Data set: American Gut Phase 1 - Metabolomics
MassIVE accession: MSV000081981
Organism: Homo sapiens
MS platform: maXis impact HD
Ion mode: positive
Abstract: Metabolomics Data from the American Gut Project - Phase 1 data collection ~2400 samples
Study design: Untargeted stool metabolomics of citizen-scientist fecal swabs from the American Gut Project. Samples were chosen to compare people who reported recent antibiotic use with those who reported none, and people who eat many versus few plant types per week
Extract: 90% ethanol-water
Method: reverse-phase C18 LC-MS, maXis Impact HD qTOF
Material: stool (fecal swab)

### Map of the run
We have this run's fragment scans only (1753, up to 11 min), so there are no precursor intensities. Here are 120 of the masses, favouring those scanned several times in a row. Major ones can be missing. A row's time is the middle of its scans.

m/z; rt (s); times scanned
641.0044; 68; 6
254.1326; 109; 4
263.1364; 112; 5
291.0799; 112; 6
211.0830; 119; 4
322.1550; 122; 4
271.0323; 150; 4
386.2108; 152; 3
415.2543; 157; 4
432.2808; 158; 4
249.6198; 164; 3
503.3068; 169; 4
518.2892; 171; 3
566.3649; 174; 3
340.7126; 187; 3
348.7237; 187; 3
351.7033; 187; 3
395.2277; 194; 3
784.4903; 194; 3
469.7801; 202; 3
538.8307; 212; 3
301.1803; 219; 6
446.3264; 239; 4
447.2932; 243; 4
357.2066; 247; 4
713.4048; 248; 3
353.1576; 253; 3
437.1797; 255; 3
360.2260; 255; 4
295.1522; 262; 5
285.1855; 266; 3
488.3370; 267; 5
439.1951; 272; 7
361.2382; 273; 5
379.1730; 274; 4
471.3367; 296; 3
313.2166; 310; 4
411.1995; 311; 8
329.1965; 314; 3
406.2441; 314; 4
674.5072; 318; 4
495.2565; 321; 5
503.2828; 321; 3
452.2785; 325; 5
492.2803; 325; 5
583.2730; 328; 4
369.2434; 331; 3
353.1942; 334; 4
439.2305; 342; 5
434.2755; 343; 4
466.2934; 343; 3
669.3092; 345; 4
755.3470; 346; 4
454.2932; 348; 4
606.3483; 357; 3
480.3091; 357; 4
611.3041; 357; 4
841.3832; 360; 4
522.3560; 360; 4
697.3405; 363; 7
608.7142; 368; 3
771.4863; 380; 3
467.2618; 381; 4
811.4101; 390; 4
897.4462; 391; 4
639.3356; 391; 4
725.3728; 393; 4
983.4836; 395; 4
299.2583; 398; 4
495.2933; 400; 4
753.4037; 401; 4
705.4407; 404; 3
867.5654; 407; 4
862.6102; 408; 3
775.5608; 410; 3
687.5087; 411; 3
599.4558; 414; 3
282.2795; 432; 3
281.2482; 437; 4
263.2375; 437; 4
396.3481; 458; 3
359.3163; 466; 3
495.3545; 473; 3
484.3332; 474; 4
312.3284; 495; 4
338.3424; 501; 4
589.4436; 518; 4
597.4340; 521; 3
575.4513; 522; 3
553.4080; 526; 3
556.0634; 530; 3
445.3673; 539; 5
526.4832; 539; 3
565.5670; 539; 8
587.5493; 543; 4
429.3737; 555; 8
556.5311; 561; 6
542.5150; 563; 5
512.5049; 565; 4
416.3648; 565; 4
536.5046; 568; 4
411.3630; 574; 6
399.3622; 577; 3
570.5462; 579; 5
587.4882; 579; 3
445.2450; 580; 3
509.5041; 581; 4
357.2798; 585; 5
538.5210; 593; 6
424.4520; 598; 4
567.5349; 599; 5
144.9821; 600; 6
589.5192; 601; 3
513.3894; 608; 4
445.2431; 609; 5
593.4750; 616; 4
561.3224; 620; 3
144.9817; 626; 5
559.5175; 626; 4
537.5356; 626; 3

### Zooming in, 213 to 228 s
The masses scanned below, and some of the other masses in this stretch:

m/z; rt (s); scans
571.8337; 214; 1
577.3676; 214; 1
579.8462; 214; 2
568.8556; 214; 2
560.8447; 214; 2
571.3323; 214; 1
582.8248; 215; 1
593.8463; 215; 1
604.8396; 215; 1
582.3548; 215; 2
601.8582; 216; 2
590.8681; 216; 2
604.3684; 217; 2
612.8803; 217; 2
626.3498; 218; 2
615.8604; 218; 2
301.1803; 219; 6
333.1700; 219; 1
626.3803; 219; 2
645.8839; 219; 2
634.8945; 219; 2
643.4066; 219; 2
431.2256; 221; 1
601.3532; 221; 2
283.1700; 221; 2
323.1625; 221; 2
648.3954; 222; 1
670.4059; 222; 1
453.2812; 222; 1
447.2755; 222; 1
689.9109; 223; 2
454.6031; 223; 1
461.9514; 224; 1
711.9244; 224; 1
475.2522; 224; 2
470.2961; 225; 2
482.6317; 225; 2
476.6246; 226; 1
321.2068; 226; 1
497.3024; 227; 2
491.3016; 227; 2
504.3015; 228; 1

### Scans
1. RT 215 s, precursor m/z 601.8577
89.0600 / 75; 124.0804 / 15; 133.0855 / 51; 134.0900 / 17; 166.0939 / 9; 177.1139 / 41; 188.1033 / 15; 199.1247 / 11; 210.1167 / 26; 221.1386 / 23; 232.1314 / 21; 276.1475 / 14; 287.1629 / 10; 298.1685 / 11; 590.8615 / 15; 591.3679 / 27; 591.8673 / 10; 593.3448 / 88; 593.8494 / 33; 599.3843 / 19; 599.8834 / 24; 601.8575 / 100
Low-mass fragments fit 89.0600 C4H9O2+. Often a marker: 89.0600 (polyethylene glycol unit); isomers are possible.

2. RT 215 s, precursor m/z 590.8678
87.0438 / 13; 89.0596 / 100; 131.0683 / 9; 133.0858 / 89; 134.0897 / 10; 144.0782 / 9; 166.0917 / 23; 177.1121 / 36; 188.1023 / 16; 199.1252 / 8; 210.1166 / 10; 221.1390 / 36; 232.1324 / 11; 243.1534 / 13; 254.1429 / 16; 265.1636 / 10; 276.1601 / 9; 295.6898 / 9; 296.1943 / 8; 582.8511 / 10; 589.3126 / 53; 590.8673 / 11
Low-mass fragments fit 89.0596 C4H9O2+, 87.0438 C4H7O2+. Often a marker: 89.0596 (polyethylene glycol unit); isomers are possible.

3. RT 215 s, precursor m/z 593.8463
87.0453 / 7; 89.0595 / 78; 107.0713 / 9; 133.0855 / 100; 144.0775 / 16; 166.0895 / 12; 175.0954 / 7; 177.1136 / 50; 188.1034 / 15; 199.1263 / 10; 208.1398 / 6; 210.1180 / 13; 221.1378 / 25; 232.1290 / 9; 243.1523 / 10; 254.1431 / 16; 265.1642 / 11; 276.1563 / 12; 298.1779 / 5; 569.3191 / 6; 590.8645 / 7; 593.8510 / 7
Low-mass fragments fit 107.0713 C4H11O3+, 89.0595 C4H9O2+. Often a marker: 89.0595 (polyethylene glycol unit); isomers are possible.

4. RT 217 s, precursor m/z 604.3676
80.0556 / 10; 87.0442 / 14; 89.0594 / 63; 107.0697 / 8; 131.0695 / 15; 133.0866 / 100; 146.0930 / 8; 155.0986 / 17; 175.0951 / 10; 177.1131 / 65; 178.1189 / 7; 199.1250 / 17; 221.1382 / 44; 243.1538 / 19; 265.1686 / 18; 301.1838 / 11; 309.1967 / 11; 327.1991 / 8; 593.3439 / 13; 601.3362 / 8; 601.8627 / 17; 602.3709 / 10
Ion formula C30H54NO11+; adduct and structure open. A better scan would help confirm this.
Assigned peaks:
  301.1838 C22H23N+•
  265.1686 C15H23NO3+•
  221.1382 C10H21O5+
  177.1131 C8H17O4+
  133.0866 C6H13O3+
  131.0695 C6H11O3+
  107.0697 C4H11O3+
  89.0594 C4H9O2+
  87.0442 C4H7O2+

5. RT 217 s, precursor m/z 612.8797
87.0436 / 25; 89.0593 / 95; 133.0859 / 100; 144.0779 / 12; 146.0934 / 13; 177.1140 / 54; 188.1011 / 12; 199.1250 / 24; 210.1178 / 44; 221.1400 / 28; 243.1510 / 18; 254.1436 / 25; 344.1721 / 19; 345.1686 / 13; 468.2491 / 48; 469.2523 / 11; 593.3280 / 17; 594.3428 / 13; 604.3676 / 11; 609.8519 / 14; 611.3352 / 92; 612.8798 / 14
Low-mass fragments fit 89.0593 C4H9O2+, 87.0436 C4H7O2+. Often a marker: 89.0593 (polyethylene glycol unit); isomers are possible.

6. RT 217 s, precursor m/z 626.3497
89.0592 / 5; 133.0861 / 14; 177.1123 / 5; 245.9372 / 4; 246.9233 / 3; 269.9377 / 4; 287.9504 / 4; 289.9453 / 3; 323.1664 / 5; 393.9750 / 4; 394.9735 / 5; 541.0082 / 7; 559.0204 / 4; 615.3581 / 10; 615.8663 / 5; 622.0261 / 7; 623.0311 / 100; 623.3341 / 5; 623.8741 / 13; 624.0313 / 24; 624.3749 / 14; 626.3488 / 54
Best ion formula, uncertain: C30H53NNaO11+. Another ion of the same compound would help confirm this. Much of the strong signal is not assigned to this ion.

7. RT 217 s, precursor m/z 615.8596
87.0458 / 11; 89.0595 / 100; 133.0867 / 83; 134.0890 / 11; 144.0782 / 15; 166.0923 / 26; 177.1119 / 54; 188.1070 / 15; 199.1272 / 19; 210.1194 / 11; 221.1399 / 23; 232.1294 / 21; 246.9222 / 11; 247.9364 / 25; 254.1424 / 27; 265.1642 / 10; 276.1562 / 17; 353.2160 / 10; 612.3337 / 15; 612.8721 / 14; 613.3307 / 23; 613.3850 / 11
Low-mass fragments fit 133.0867 C6H13O3+, 89.0595 C4H9O2+. Often a marker: 133.0867 (polyethylene glycol unit), 89.0595 (polyethylene glycol unit); isomers are possible.

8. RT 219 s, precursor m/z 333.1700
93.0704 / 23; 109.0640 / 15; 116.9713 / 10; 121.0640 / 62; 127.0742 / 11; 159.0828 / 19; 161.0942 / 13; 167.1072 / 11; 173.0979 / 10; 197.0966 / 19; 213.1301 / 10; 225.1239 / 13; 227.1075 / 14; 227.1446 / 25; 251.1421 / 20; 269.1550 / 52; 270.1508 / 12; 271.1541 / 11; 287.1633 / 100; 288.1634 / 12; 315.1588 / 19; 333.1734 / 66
Neutral losses: H2O to 315.1588, CH2O2 to 287.1633, CH2O2 + H2O to 269.1550. Low-mass fragments fit 93.0704 C7H9+.

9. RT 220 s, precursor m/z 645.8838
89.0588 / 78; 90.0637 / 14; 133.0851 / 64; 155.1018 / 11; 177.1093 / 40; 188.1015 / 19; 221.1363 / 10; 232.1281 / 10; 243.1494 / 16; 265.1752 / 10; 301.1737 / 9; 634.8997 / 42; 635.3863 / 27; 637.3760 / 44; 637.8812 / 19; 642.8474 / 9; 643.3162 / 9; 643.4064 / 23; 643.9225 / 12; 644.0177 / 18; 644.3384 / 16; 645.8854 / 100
Low-mass fragments fit 89.0588 C4H9O2+. Often a marker: 89.0588 (polyethylene glycol unit); isomers are possible.

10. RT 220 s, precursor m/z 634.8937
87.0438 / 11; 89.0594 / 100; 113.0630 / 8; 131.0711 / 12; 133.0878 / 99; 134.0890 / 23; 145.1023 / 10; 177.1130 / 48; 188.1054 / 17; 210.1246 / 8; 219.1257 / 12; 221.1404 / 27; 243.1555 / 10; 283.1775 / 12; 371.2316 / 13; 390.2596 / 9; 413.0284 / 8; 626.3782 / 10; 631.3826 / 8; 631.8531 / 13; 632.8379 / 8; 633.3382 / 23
Low-mass fragments fit 131.0711 C6H11O3+, 89.0594 C4H9O2+, 87.0438 C4H7O2+. Often a marker: 89.0594 (polyethylene glycol unit); isomers are possible.

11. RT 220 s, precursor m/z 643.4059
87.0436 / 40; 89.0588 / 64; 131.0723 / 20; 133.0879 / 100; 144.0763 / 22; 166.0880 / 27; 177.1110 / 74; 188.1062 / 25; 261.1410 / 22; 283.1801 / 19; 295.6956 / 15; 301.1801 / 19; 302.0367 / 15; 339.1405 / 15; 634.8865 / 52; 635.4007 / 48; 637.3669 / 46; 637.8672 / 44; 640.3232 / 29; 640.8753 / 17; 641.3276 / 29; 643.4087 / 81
Best ion formula, uncertain: C34H59O11+. A better scan would help confirm this. Much of the strong signal is not assigned to this ion.

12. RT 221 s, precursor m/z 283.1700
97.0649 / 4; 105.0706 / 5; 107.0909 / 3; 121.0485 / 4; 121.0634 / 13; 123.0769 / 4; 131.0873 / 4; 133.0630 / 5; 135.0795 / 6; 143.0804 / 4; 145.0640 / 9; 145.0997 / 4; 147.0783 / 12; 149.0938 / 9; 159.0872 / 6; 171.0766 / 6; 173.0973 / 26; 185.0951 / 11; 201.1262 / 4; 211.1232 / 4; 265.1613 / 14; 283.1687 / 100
Ion formula C19H23O2+; adduct and structure open.

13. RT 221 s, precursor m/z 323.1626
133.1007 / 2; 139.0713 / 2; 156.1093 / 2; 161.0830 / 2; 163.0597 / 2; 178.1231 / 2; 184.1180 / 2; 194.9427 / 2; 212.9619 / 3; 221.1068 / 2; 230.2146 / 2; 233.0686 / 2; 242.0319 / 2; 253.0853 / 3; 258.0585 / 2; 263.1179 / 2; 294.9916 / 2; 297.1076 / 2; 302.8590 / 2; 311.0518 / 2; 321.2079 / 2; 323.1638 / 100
Ion formula C19H24NaO3+; adduct and structure open. Another ion of the same compound would help confirm this.

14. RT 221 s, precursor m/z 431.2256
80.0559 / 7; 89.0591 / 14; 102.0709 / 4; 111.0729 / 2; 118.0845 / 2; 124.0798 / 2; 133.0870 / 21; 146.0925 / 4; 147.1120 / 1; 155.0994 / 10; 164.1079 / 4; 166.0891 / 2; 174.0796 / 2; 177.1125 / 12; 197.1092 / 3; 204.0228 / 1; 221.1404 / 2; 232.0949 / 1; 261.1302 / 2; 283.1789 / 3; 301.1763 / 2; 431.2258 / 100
Best ion formula, uncertain: C19H36NaO9+. Another ion of the same compound would help confirm this.

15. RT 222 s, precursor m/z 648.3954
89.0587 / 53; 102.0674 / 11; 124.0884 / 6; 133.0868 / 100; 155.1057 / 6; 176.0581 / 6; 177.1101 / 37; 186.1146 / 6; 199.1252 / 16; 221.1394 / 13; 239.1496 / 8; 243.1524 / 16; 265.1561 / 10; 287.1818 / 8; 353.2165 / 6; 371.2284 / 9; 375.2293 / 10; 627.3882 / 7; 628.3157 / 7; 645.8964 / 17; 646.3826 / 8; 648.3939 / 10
Best ion formula, uncertain: C32H58NO12+. A better scan would help confirm this.

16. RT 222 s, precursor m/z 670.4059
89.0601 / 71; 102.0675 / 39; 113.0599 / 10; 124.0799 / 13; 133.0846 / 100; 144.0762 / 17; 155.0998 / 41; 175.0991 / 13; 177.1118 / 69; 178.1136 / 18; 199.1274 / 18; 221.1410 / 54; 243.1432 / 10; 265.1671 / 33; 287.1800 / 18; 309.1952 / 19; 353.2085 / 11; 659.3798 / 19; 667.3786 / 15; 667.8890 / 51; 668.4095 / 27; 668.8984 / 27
Low-mass fragments fit 144.0762 C5H10N3O2+, 113.0599 C6H9O2+, 89.0601 C4H9O2+. Often a marker: 89.0601 (polyethylene glycol unit); isomers are possible.

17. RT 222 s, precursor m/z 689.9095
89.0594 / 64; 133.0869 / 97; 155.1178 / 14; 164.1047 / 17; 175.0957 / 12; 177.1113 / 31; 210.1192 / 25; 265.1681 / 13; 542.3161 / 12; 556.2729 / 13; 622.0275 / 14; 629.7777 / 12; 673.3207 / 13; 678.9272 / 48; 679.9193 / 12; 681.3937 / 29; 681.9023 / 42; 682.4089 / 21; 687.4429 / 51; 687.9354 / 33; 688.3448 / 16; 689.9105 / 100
Low-mass fragments fit 133.0869 C6H13O3+, 89.0594 C4H9O2+. Often a marker: 133.0869 (polyethylene glycol unit), 89.0594 (polyethylene glycol unit); isomers are possible.

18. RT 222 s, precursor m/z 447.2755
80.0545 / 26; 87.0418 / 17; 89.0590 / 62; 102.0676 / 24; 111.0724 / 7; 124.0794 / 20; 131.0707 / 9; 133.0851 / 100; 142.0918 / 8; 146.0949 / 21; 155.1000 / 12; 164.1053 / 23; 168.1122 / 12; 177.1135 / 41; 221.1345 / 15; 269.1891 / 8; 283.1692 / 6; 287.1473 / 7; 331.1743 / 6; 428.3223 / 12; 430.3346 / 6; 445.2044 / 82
Best ion formula, uncertain: C26H39O6+. A better scan would help confirm this.

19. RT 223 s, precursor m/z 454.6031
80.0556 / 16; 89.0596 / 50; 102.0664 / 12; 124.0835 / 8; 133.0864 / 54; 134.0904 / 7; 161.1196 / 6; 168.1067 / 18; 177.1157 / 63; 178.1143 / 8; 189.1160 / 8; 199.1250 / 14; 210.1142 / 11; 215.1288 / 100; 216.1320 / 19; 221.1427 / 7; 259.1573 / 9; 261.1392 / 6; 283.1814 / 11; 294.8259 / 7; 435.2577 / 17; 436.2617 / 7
Low-mass fragments fit 133.0864 C6H13O3+, 89.0596 C4H9O2+. Often a marker: 133.0864 (polyethylene glycol unit), 89.0596 (polyethylene glycol unit); isomers are possible.

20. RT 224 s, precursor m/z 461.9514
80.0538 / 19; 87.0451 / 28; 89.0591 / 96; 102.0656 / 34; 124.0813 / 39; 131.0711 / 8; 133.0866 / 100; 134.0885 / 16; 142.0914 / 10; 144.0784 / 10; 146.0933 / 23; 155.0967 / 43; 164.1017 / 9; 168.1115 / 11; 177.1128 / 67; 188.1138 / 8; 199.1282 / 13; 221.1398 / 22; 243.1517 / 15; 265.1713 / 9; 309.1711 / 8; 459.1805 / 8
Low-mass fragments fit 133.0866 C6H13O3+, 131.0711 C6H11O3+, 102.0656 C3H8N3O+, 89.0591 C4H9O2+. Often a marker: 133.0866 (polyethylene glycol unit), 89.0591 (polyethylene glycol unit); isomers are possible.

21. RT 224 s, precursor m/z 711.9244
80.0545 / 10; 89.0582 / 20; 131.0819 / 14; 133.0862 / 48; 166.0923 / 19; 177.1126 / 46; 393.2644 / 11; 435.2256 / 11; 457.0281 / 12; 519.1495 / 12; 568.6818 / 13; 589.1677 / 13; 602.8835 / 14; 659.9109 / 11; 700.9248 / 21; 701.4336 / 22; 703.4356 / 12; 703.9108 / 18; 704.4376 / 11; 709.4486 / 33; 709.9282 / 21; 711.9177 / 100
Low-mass fragments fit 133.0862 C6H13O3+. Often a marker: 133.0862 (polyethylene glycol unit); isomers are possible.

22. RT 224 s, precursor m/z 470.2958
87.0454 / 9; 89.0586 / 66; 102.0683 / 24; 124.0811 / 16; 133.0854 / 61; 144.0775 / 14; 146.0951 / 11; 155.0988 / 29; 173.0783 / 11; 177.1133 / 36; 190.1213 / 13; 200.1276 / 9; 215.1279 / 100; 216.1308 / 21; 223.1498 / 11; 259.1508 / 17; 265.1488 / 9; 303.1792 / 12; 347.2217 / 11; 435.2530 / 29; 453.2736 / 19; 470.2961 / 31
Ion formula C21H44NO10+; adduct and structure open. A better scan would help confirm this.

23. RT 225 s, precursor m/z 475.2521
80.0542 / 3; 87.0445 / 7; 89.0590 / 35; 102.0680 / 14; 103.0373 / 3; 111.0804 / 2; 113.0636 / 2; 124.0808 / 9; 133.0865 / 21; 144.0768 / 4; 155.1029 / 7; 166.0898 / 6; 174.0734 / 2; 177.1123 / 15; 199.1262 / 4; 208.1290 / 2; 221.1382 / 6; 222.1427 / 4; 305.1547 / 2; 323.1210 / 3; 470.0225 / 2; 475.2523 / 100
Best ion formula, uncertain: C21H40NaO10+. Another ion of the same compound would help confirm this.
Assigned peaks:
  475.2523 C21H40NaO10+ precursor
  221.1382 C10H21O5+
  177.1123 C8H17O4+
  133.0865 C6H13O3+
  111.0804 C7H11O+
  89.0590 C4H9O2+
  87.0445 C4H7O2+

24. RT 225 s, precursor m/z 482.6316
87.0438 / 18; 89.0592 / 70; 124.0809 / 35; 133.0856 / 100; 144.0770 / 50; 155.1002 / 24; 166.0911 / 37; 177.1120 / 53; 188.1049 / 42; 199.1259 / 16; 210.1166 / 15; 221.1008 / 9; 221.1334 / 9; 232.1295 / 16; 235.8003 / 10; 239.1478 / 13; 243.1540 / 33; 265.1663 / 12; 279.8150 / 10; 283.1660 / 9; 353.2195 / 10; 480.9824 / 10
Low-mass fragments fit 89.0592 C4H9O2+, 87.0438 C4H7O2+. Often a marker: 89.0592 (polyethylene glycol unit); isomers are possible.

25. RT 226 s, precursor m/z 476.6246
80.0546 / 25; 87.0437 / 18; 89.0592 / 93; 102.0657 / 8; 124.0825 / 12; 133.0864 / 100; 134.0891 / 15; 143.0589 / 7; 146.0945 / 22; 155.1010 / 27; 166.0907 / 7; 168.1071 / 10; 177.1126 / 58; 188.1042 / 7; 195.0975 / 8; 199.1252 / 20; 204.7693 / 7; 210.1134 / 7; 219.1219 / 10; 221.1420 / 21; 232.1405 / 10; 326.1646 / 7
Low-mass fragments fit 133.0864 C6H13O3+, 102.0657 C3H8N3O+, 89.0592 C4H9O2+, 87.0437 C4H7O2+. Often a marker: 133.0864 (polyethylene glycol unit), 89.0592 (polyethylene glycol unit); isomers are possible.

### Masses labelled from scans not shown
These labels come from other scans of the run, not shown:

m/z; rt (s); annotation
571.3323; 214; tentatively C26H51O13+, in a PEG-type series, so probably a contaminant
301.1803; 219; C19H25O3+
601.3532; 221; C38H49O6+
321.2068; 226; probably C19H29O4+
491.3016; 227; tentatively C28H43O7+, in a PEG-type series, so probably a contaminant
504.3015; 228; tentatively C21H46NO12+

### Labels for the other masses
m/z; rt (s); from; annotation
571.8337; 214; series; likely an ethoxylated polymer, in a series with steps of C2H4O
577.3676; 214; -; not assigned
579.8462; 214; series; likely an ethoxylated polymer, in a series with steps of C2H4O
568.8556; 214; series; likely an ethoxylated polymer, in a series with steps of C2H4O
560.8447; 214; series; likely an ethoxylated polymer, in a series with steps of C2H4O
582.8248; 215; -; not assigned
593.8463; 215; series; likely an ethoxylated polymer, in a series with steps of C2H4O
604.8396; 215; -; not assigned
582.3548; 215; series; likely an ethoxylated polymer, in a series with steps of C2H4O
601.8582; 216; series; likely an ethoxylated polymer, in a series with steps of C2H4O
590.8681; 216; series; likely an ethoxylated polymer, in a series with steps of C2H4O
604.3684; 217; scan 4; probably C30H54NO11+, in a PEG-type series, so probably a contaminant
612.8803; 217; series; likely an ethoxylated polymer, in a series with steps of C2H4O
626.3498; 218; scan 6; tentatively C30H53NNaO11+ (the spectrum may be mixed)
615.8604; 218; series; likely an ethoxylated polymer, in a series with steps of C2H4O
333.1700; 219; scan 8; not assigned
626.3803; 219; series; likely an ethoxylated polymer, in a series with steps of C2H4O
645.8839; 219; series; likely an ethoxylated polymer, in a series with steps of C2H4O
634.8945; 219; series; likely an ethoxylated polymer, in a series with steps of C2H4O
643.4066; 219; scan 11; tentatively C34H59O11+ (the spectrum may be mixed)
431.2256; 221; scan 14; tentatively C19H36NaO9+
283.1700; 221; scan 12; probably C19H23O2+
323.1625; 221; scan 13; probably C19H24NaO3+
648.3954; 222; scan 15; tentatively C32H58NO12+, in a PEG-type series, so probably a contaminant
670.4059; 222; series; likely an ethoxylated polymer, in a series with steps of C2H4O
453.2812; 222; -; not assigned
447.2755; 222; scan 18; tentatively C26H39O6+, in a PEG-type series, so probably a contaminant
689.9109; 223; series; likely an ethoxylated polymer, in a series with steps of C2H4O
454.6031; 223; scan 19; not assigned
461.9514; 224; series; likely an ethoxylated polymer, in a series with steps of C2H4O
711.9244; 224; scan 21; not assigned
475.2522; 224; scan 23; tentatively C21H40NaO10+
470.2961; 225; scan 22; probably C21H44NO10+
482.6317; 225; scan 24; not assigned
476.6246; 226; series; likely an ethoxylated polymer, in a series with steps of C2H4O
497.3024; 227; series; likely an ethoxylated polymer, in a series with steps of C2H4O